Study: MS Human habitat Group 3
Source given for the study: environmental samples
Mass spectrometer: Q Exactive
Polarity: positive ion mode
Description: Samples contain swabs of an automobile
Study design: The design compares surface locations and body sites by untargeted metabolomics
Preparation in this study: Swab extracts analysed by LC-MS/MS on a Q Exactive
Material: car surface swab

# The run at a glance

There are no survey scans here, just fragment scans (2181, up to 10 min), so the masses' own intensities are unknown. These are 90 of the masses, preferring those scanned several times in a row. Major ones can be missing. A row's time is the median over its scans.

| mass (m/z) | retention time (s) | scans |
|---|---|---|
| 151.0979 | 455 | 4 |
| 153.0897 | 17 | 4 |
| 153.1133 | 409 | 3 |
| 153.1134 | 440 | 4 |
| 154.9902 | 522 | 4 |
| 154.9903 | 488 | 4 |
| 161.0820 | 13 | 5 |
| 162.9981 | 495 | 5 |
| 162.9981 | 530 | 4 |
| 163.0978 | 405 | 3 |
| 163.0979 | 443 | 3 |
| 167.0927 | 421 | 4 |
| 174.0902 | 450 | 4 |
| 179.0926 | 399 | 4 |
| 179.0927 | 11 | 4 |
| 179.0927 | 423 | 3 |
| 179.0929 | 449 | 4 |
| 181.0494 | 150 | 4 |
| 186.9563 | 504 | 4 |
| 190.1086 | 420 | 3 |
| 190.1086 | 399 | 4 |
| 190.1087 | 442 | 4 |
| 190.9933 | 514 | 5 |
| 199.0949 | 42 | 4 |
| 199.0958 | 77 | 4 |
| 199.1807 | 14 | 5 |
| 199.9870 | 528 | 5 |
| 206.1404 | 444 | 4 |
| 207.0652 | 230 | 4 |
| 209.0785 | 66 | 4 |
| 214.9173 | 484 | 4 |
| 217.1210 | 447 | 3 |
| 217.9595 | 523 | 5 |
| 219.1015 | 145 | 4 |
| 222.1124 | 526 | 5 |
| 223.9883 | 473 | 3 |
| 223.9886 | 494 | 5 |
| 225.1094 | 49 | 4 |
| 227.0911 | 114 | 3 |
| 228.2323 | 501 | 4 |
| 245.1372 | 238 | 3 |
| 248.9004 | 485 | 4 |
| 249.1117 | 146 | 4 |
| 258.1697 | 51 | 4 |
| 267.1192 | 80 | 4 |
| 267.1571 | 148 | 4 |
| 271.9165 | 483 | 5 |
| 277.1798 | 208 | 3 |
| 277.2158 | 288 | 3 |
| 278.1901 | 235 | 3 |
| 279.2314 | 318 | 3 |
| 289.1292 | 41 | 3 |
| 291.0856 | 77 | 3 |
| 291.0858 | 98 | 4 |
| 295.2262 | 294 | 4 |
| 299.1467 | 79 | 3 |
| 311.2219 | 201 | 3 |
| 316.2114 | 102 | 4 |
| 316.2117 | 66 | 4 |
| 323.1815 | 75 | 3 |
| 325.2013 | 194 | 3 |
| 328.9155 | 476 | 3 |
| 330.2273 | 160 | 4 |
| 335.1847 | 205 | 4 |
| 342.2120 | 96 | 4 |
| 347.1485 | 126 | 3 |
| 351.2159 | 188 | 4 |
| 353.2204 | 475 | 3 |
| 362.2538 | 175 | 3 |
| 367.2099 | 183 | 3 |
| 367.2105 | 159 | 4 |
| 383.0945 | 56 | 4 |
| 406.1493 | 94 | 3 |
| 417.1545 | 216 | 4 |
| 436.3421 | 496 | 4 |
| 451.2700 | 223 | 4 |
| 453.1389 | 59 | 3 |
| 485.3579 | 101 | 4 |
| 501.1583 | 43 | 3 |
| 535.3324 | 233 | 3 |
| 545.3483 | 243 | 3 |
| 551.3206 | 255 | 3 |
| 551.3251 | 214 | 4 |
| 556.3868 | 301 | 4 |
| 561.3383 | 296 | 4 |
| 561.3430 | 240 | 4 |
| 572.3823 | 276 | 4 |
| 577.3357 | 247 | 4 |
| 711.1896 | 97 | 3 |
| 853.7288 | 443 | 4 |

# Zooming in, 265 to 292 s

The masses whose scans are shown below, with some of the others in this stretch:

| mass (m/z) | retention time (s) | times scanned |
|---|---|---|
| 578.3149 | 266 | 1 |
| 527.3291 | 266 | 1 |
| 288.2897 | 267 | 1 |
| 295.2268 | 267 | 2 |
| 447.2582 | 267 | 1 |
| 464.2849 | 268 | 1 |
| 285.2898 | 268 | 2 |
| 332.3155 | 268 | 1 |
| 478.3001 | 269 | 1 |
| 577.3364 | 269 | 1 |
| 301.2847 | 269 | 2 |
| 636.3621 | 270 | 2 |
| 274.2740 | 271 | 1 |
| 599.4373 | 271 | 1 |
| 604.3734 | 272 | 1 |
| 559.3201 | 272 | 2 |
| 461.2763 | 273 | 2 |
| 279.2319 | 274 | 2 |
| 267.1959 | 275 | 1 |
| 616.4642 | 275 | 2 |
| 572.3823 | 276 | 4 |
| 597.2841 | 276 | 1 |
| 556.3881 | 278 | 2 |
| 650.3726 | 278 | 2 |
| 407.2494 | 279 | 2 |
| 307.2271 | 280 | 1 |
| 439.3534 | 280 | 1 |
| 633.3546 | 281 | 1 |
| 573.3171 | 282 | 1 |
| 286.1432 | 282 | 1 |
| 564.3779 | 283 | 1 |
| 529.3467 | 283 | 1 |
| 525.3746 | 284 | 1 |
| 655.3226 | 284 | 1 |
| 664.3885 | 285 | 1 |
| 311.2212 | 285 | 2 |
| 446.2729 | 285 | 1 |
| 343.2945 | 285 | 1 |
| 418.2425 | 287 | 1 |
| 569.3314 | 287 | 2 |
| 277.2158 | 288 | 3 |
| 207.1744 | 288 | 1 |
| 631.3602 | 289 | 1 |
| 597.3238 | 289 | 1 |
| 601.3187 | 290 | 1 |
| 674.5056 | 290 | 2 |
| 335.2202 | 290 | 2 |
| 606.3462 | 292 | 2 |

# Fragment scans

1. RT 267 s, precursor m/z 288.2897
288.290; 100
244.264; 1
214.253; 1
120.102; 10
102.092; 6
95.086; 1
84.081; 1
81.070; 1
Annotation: C17H38NO2+; most likely C17H38NO2 as [M]+. No structure assigned. Confidence 0.94. Class: Organonitrogen compounds.
Fragment ions: m/z 81.070 C6H9+; m/z 84.081 C5H10N+; m/z 95.086 C7H11+; m/z 102.092 C5H12NO+ (C12H26O lost); m/z 120.102 C5H14NO2+ (C12H24 lost); m/z 214.253 C14H32N+ (C3H6O2 lost); m/z 244.264 C15H34NO+ (C2H4O lost); m/z 288.290 C17H38NO2+ precursor
Candidates for C17H38NO2 [M]+, with the chance of each: dodecyl-bis(2-hydroxyethyl)-methylazanium, CCCCCCCCCCCC[N+](C)(CCO)CCO 24%; 2,3-dihydroxypropyl-dodecyl-dimethylazanium, CCCCCCCCCCCC[N+](C)(C)CC(O)CO 16%; not listed 60%

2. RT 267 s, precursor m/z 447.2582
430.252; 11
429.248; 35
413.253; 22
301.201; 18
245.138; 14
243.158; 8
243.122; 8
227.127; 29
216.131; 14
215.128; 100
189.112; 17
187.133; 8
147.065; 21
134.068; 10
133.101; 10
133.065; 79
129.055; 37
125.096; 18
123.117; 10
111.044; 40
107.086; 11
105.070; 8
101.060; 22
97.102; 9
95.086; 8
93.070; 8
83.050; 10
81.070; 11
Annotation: C22H39O9+; most likely C22H38O9 as [M+H]+. No structure assigned. Confidence 0.88. Class: Carboxylic acids and derivatives. A better scan would help confirm this.
Fragment ions: m/z 81.070 C6H9+; m/z 83.050 C5H7O+; m/z 93.070 C7H9+; m/z 95.086 C7H11+; m/z 97.102 C7H13+; m/z 101.060 C5H9O2+; m/z 105.070 C8H9+; m/z 107.086 C8H11+; m/z 111.044 C6H7O2+; m/z 123.117 C9H15+; m/z 129.055 C6H9O3+; m/z 133.065 C9H9O+; m/z 133.101 C10H13+; m/z 147.065 C6H11O4+; m/z 187.133 C10H19O3+; m/z 189.112 C9H17O4+; m/z 215.128 C11H19O4+; m/z 227.127 C12H19O4+; m/z 243.122 C12H19O5+; m/z 245.138 C12H21O5+; m/z 301.201 C16H29O5+ (C6H10O4 lost); m/z 429.248 C22H37O8+ (H2O lost)

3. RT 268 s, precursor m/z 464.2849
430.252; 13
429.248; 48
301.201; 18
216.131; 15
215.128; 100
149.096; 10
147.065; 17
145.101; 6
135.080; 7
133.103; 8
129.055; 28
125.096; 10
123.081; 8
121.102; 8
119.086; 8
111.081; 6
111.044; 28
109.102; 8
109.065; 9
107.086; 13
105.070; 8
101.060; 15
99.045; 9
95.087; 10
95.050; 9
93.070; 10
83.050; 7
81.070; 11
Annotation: Appears at about the same time as scan 2, and together they fit one molecule, C22H38O9, as [M+H]+ there and [M+NH4]+ here. The ion is then C22H42NO9+.
Fragment ions: m/z 81.070 C6H9+; m/z 83.050 C5H7O+; m/z 93.070 C7H9+; m/z 95.050 C6H7O+; m/z 99.045 C5H7O2+; m/z 101.060 C5H9O2+; m/z 105.070 C8H9+; m/z 107.086 C8H11+; m/z 109.065 C7H9O+; m/z 109.102 C8H13+; m/z 111.044 C6H7O2+; m/z 111.081 C7H11O+; m/z 119.086 C9H11+; m/z 121.102 C9H13+; m/z 129.055 C6H9O3+; m/z 145.101 C11H13+; m/z 147.065 C6H11O4+; m/z 149.096 C10H13O+; m/z 215.128 C11H19O4+; m/z 301.201 C16H29O5+ (C6H13NO4 lost); m/z 429.248 C22H37O8+ (H2O + NH3 lost)

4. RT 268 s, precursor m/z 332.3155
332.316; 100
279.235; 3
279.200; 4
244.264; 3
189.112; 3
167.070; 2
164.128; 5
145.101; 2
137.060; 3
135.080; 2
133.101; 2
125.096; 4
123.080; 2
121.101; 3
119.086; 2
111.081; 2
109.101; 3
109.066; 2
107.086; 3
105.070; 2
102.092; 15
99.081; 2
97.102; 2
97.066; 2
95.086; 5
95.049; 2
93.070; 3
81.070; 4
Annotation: Ion formula probably C19H42NO3+. Confidence 0.61.
Fragment ions: m/z 81.070 C6H9+; m/z 93.070 C7H9+; m/z 95.049 C6H7O+; m/z 95.086 C7H11+; m/z 97.102 C7H13+; m/z 99.081 C6H11O+; m/z 102.092 C5H12NO+; m/z 105.070 C8H9+; m/z 107.086 C8H11+; m/z 109.101 C8H13+; m/z 111.081 C7H11O+; m/z 119.086 C9H11+; m/z 121.101 C9H13+; m/z 133.101 C10H13+; m/z 164.128 C7H18NO3+ (C12H24 lost); m/z 244.264 C15H34NO+ (C4H8O2 lost); m/z 332.316 C19H42NO3+ precursor

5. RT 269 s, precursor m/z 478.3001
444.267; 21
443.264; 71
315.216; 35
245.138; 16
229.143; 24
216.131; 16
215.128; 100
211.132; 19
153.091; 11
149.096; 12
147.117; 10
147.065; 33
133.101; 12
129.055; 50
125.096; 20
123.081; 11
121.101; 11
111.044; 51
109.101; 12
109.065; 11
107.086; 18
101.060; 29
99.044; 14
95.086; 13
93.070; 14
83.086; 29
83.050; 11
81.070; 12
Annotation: C23H44NO9+; most likely C23H40O9 as [M+NH4]+. No structure assigned. Confidence 0.93.
Fragment ions: m/z 81.070 C6H9+; m/z 83.050 C5H7O+; m/z 83.086 C6H11+; m/z 93.070 C7H9+; m/z 95.086 C7H11+; m/z 99.044 C5H7O2+; m/z 101.060 C5H9O2+; m/z 107.086 C8H11+; m/z 109.065 C7H9O+; m/z 109.101 C8H13+; m/z 111.044 C6H7O2+; m/z 121.101 C9H13+; m/z 129.055 C6H9O3+; m/z 133.101 C10H13+; m/z 147.065 C6H11O4+; m/z 147.117 C11H15+; m/z 149.096 C10H13O+; m/z 153.091 C9H13O2+; m/z 211.132 C12H19O3+; m/z 215.128 C11H19O4+; m/z 229.143 C12H21O4+; m/z 245.138 C12H21O5+; m/z 315.216 C17H31O5+ (C6H13NO4 lost); m/z 443.264 C23H39O8+ (H2O + NH3 lost)

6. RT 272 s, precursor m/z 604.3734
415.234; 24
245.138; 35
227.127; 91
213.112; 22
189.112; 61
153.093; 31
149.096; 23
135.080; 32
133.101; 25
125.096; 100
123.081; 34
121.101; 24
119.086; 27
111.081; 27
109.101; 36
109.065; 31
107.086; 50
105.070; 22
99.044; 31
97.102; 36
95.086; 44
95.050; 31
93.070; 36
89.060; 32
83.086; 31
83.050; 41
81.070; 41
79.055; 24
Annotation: By mass alone: 149.096 C10H13O+, 133.101 C10H13+, 121.101 C9H13+, 119.086 C9H11+, 111.081 C7H11O+, 109.101 C8H13+, 109.065 C7H9O+, 107.086 C8H11+, 105.070 C8H9+, 99.044 C5H7O2+, 97.102 C7H13+, 95.086 C7H11+, 95.050 C6H7O+, 93.070 C7H9+, 89.060 C4H9O2+, 83.086 C6H11+, 83.050 C5H7O+, 81.070 C6H9+, 79.055 C6H7+. Commonly read as 89.060 (polyethylene glycol unit), though other structures fit.

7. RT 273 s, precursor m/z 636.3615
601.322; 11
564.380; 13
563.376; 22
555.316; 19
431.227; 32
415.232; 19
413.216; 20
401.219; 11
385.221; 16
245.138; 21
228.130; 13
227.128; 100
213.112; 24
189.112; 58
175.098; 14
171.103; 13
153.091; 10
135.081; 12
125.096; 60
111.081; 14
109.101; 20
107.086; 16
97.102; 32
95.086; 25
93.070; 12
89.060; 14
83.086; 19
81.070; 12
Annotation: C30H54NO13+; most likely C30H50O13 as [M+NH4]+. No structure assigned. Confidence 0.97.
Fragment ions: m/z 81.070 C6H9+; m/z 83.086 C6H11+; m/z 89.060 C4H9O2+; m/z 93.070 C7H9+; m/z 95.086 C7H11+; m/z 97.102 C7H13+; m/z 107.086 C8H11+; m/z 109.101 C8H13+; m/z 111.081 C7H11O+; m/z 153.091 C9H13O2+; m/z 175.098 C11H13NO+•; m/z 189.112 C9H17O4+; m/z 213.112 C11H17O4+; m/z 227.128 C12H19O4+; m/z 245.138 C12H21O5+; m/z 385.221 C20H33O7+; m/z 401.219 C20H33O8+; m/z 413.216 C21H33O8+; m/z 415.232 C21H35O8+; m/z 431.227 C21H35O9+; m/z 555.316 C29H47O10+; m/z 601.322 C30H49O12+ (H2O + NH3 lost)

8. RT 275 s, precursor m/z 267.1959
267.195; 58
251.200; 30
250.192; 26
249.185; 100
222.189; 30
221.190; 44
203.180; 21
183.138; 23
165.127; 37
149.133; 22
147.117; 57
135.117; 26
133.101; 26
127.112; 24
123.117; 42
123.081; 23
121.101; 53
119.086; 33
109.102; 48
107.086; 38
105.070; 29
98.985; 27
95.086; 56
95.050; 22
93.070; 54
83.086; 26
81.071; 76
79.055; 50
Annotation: Ion formula C16H27O3+; adduct and structure open. Confidence 1.00.
Fragment ions: m/z 79.055 C6H7+ (C10H20O3 lost); m/z 81.071 C6H9+ (C10H18O3 lost); m/z 83.086 C6H11+ (C10H16O3 lost); m/z 93.070 C7H9+ (C9H18O3 lost); m/z 95.050 C6H7O+ (C10H20O2 lost); m/z 95.086 C7H11+ (C9H16O3 lost); m/z 105.070 C8H9+ (C8H18O3 lost); m/z 107.086 C8H11+ (C8H16O3 lost); m/z 109.102 C8H13+ (C8H14O3 lost); m/z 119.086 C9H11+ (C7H16O3 lost); m/z 121.101 C9H13+ (C7H14O3 lost); m/z 123.117 C9H15+ (C7H12O3 lost); m/z 127.112 C8H15O+ (C8H12O2 lost); m/z 133.101 C10H13+ (C6H14O3 lost); m/z 135.117 C10H15+ (C6H12O3 lost); m/z 147.117 C11H15+ (C5H12O3 lost); m/z 149.133 C11H17+ (C5H10O3 lost); m/z 165.127 C11H17O+ (C5H10O2 lost); m/z 183.138 C11H19O2+ (C5H8O lost); m/z 203.180 C15H23+ (CH2O2 + H2O lost); m/z 221.190 C15H25O+ (CH2O2 lost); m/z 249.185 C16H25O2+ (H2O lost); m/z 267.195 C16H27O3+ precursor

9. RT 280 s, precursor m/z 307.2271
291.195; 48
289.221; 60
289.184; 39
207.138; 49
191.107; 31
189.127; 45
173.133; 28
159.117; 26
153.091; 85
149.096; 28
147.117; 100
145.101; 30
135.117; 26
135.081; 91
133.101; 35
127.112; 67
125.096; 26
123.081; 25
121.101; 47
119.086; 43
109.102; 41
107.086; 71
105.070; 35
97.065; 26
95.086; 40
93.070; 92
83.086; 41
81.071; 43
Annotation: C19H31O3+; most likely C19H30O3 as [M+H]+. No structure assigned. Confidence 0.79.
Fragment ions: m/z 81.071 C6H9+; m/z 83.086 C6H11+; m/z 93.070 C7H9+; m/z 95.086 C7H11+; m/z 97.065 C6H9O+; m/z 105.070 C8H9+; m/z 107.086 C8H11+; m/z 109.102 C8H13+ (C11H18O3 lost); m/z 119.086 C9H11+ (C10H20O3 lost); m/z 121.101 C9H13+ (C10H18O3 lost); m/z 127.112 C8H15O+ (C11H16O2 lost); m/z 133.101 C10H13+ (C9H18O3 lost); m/z 135.117 C10H15+ (C9H16O3 lost); m/z 145.101 C11H13+ (C8H18O3 lost); m/z 147.117 C11H15+ (C8H16O3 lost); m/z 149.096 C10H13O+ (C9H18O2 lost); m/z 153.091 C9H13O2+ (C10H18O lost); m/z 159.117 C12H15+ (C7H16O3 lost); m/z 173.133 C13H17+ (C6H14O3 lost); m/z 189.127 C13H17O+ (C6H14O2 lost); m/z 191.107 C12H15O2+ (C7H16O lost); m/z 207.138 C13H19O2+ (C6H12O lost); m/z 291.195 C18H27O3+ (CH4 lost)

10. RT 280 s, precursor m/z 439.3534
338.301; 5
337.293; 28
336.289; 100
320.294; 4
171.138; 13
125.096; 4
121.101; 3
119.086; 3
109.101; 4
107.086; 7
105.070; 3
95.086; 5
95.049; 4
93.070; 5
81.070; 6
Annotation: By mass alone: 107.086 C8H11+, 95.086 C7H11+, 93.070 C7H9+, 81.070 C6H9+. Formula candidates: C25H47N2O4+, score 0.22.

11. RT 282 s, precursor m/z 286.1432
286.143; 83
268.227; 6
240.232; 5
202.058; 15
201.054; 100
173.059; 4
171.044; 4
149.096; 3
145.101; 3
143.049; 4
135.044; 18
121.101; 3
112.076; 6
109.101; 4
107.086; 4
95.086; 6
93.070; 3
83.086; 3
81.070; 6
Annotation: C17H19NO3, [M+H]+: Piperine or an isomer (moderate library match). c1cc2c(cc1C=CC=CC(=O)N1CCCCC1)OCO2.
Fragment ions: m/z 112.076 C6H10NO+ (C11H10O2 lost); m/z 135.044 C8H7O2+ (C9H13NO lost); m/z 143.049 C10H7O+ (C7H13NO2 lost); m/z 171.044 C11H7O2+ (C6H13NO lost); m/z 173.059 C11H9O2+ (C6H11NO lost); m/z 201.054 C12H9O3+ (C5H11N lost); m/z 286.143 C17H20NO3+ precursor

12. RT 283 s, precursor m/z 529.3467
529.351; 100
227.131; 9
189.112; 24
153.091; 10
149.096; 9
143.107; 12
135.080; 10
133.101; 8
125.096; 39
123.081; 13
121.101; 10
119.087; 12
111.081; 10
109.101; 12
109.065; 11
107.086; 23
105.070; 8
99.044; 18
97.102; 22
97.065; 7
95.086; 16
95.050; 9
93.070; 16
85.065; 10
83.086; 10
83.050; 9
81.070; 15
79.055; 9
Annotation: By mass alone: 149.096 C10H13O+, 143.107 C8H15O2+, 133.101 C10H13+, 121.101 C9H13+, 111.081 C7H11O+, 109.101 C8H13+, 109.065 C7H9O+, 107.086 C8H11+, 105.070 C8H9+, 99.044 C5H7O2+, 97.102 C7H13+, 97.065 C6H9O+, 95.086 C7H11+, 95.050 C6H7O+, 93.070 C7H9+, 85.065 C5H9O+, 83.086 C6H11+, 83.050 C5H7O+, 81.070 C6H9+, 79.055 C6H7+. Formula candidates: C27H49N2O8+, score 0.23.

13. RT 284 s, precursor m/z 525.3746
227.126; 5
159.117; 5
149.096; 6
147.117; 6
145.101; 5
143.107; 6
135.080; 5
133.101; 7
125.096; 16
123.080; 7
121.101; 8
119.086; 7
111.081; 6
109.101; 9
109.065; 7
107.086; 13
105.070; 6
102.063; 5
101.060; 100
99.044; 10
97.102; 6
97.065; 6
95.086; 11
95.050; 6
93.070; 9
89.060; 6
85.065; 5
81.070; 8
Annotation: By mass alone: 159.117 C12H15+, 149.096 C10H13O+, 147.117 C11H15+, 145.101 C11H13+, 143.107 C8H15O2+, 133.101 C10H13+, 121.101 C9H13+, 119.086 C9H11+, 111.081 C7H11O+, 109.101 C8H13+, 109.065 C7H9O+, 107.086 C8H11+, 105.070 C8H9+, 101.060 C5H9O2+, 99.044 C5H7O2+, 97.102 C7H13+, 97.065 C6H9O+, 95.086 C7H11+, 95.050 C6H7O+, 93.070 C7H9+, 89.060 C4H9O2+, 81.070 C6H9+. Formula candidates: C28H54NaO7+, score 0.15.

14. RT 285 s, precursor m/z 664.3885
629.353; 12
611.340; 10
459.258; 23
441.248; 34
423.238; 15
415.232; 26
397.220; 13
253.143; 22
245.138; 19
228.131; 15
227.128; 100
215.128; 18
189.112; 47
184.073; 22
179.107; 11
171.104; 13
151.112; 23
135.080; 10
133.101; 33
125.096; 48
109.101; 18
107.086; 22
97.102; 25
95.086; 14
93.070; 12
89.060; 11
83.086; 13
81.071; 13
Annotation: C32H58NO13+; most likely C32H54O13 as [M+NH4]+. No structure assigned. Confidence 0.99.
Fragment ions: m/z 81.071 C6H9+; m/z 83.086 C6H11+; m/z 89.060 C4H9O2+; m/z 93.070 C7H9+; m/z 95.086 C7H11+; m/z 97.102 C7H13+; m/z 107.086 C8H11+; m/z 109.101 C8H13+; m/z 133.101 C10H13+; m/z 151.112 C10H15O+; m/z 171.104 C12H13N+•; m/z 179.107 C11H15O2+; m/z 189.112 C9H17O4+; m/z 215.128 C11H19O4+; m/z 227.128 C12H19O4+; m/z 245.138 C12H21O5+; m/z 253.143 C14H21O4+; m/z 415.232 C21H35O8+; m/z 441.248 C23H37O8+; m/z 459.258 C23H39O9+; m/z 629.353 C32H53O12+ (H2O + NH3 lost)

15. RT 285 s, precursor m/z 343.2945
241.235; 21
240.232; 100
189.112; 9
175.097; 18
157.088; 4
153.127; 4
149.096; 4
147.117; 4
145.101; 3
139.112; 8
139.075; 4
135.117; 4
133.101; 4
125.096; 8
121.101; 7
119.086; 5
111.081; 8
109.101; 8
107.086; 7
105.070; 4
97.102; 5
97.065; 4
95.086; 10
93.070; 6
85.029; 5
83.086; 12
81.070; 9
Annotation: Ion formula C19H39N2O3+; adduct and structure open. Confidence 1.00.
Fragment ions: m/z 81.070 C6H9+; m/z 83.086 C6H11+; m/z 85.029 C4H5O2+; m/z 93.070 C7H9+; m/z 95.086 C7H11+; m/z 97.102 C7H13+; m/z 107.086 C8H11+; m/z 109.101 C8H13+; m/z 111.081 C7H11O+; m/z 119.086 C9H11+; m/z 121.101 C9H13+; m/z 133.101 C10H13+; m/z 135.117 C10H15+; m/z 139.112 C9H15O+; m/z 240.232 C15H30NO+ (C4H9NO2 lost)

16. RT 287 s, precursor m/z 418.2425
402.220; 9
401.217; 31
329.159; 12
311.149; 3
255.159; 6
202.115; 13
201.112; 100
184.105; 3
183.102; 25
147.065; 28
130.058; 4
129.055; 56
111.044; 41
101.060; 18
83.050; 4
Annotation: Ion formula probably C20H36NO8+. Another ion of the same compound would help confirm this. Confidence 0.89.
Fragment ions: m/z 101.060 C5H9O2+; m/z 111.044 C6H7O2+; m/z 129.055 C6H9O3+; m/z 147.065 C6H11O4+; m/z 183.102 C10H15O3+; m/z 201.112 C10H17O4+; m/z 255.159 C14H23O4+ (C6H13NO4 lost); m/z 329.159 C16H25O7+ (C4H11NO lost); m/z 401.217 C20H33O8+ (NH3 lost)

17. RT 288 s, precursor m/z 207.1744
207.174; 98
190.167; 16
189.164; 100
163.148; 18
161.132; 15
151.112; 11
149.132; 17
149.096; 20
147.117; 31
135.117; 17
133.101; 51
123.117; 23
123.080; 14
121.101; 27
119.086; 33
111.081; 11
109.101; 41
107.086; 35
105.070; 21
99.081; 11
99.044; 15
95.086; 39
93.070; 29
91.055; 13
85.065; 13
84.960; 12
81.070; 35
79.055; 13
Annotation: Ion formula C14H23O+; adduct and structure open. Confidence 1.00.
Fragment ions: m/z 79.055 C6H7+ (C8H16O lost); m/z 81.070 C6H9+ (C8H14O lost); m/z 85.065 C5H9O+ (C9H14 lost); m/z 91.055 C7H7+ (C7H16O lost); m/z 93.070 C7H9+ (C7H14O lost); m/z 95.086 C7H11+ (C7H12O lost); m/z 99.081 C6H11O+ (C8H12 lost); m/z 105.070 C8H9+ (C6H14O lost); m/z 107.086 C8H11+ (C6H12O lost); m/z 109.101 C8H13+ (C6H10O lost); m/z 111.081 C7H11O+ (C7H12 lost); m/z 119.086 C9H11+ (C5H12O lost); m/z 121.101 C9H13+ (C5H10O lost); m/z 123.117 C9H15+ (C5H8O lost); m/z 133.101 C10H13+ (C4H10O lost); m/z 135.117 C10H15+ (C4H8O lost); m/z 147.117 C11H15+ (C3H8O lost); m/z 149.096 C10H13O+ (C4H10 lost); m/z 149.132 C11H17+ (C3H6O lost); m/z 151.112 C10H15O+ (C4H8 lost); m/z 161.132 C12H17+ (C2H6O lost); m/z 163.148 C12H19+ (C2H4O lost); m/z 189.164 C14H21+ (H2O lost); m/z 207.174 C14H23O+ precursor

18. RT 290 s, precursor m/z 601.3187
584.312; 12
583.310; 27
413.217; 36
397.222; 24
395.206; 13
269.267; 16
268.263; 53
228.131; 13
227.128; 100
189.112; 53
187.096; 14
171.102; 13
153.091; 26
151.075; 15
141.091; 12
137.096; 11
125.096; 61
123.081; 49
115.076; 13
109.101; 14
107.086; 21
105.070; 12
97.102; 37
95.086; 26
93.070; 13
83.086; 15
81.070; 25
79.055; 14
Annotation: C30H49O12+; most likely C30H48O12 as [M+H]+. No structure assigned. Confidence 0.91.
Fragment ions: m/z 79.055 C6H7+; m/z 81.070 C6H9+; m/z 83.086 C6H11+; m/z 93.070 C7H9+; m/z 95.086 C7H11+; m/z 97.102 C7H13+; m/z 105.070 C8H9+; m/z 107.086 C8H11+; m/z 109.101 C8H13+; m/z 115.076 C6H11O2+; m/z 137.096 C9H13O+; m/z 141.091 C8H13O2+; m/z 151.075 C9H11O2+; m/z 153.091 C9H13O2+; m/z 171.102 C9H15O3+; m/z 187.096 C9H15O4+; m/z 189.112 C9H17O4+; m/z 227.128 C12H19O4+; m/z 395.206 C21H31O7+; m/z 397.222 C21H33O7+; m/z 413.217 C21H33O8+ (C9H16O4 lost)

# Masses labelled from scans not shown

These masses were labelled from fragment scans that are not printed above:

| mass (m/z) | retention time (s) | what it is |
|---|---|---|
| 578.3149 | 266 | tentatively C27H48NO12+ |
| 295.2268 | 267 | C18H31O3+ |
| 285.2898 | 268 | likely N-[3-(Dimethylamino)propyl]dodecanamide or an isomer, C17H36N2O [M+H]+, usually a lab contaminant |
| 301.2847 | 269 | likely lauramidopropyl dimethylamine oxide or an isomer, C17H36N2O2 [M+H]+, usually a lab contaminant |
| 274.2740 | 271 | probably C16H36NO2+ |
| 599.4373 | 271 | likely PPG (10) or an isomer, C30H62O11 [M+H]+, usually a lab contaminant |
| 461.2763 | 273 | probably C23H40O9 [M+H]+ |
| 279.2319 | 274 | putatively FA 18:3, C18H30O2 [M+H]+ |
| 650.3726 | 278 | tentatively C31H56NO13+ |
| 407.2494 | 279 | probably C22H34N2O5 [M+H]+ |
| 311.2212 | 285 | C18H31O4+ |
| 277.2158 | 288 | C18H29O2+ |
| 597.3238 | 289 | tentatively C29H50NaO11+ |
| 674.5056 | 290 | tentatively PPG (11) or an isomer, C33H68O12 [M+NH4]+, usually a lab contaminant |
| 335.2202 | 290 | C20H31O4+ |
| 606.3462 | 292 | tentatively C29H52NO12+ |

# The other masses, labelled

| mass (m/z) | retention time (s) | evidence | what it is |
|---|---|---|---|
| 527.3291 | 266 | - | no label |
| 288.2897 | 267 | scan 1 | probably C17H38NO2 [M]+ |
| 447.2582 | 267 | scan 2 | probably C22H38O9 [M+H]+ |
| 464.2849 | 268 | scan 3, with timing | probably [M+NH4]+ of the molecule that gives 447.2582 (C22H38O9) |
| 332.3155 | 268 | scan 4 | tentatively C19H42NO3+ |
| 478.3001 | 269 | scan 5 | probably C23H40O9 [M+NH4]+ |
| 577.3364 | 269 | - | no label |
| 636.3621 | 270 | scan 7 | probably C30H50O13 [M+NH4]+ |
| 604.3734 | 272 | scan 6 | no label |
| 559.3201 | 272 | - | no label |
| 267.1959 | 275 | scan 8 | C16H27O3+ |
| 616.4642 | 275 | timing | probably [M+NH4]+ of the molecule that gives 599.4373 (likely PPG (10) or an isomer), usually a lab contaminant |
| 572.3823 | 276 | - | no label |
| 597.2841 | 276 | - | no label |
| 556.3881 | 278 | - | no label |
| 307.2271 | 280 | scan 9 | probably C19H30O3 [M+H]+ |
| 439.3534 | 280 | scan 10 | no label |
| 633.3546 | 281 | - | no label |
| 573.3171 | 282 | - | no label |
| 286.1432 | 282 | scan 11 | tentatively Piperine or an isomer, C17H19NO3 [M+H]+ |
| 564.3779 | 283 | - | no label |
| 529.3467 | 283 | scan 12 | no label |
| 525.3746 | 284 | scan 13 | no label |
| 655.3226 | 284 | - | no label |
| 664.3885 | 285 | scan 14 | probably C32H54O13 [M+NH4]+ |
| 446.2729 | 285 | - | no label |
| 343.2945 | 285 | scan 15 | C19H39N2O3+ |
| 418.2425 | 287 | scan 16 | tentatively C20H36NO8+ |
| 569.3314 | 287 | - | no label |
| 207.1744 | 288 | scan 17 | C14H23O+ |
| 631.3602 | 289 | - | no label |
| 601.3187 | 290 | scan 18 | probably C30H48O12 [M+H]+ |

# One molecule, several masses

- At 267 s, 2 masses probably come from one molecule, C22H38O9: 447.2582 [M+H]+ and 464.2849 [M+NH4]+.
- At 271 s, 2 masses probably come from one molecule, likely PPG (10) or an isomer (C30H62O11), usually a lab contaminant: 599.4373 [M+H]+ and 616.4642 [M+NH4]+.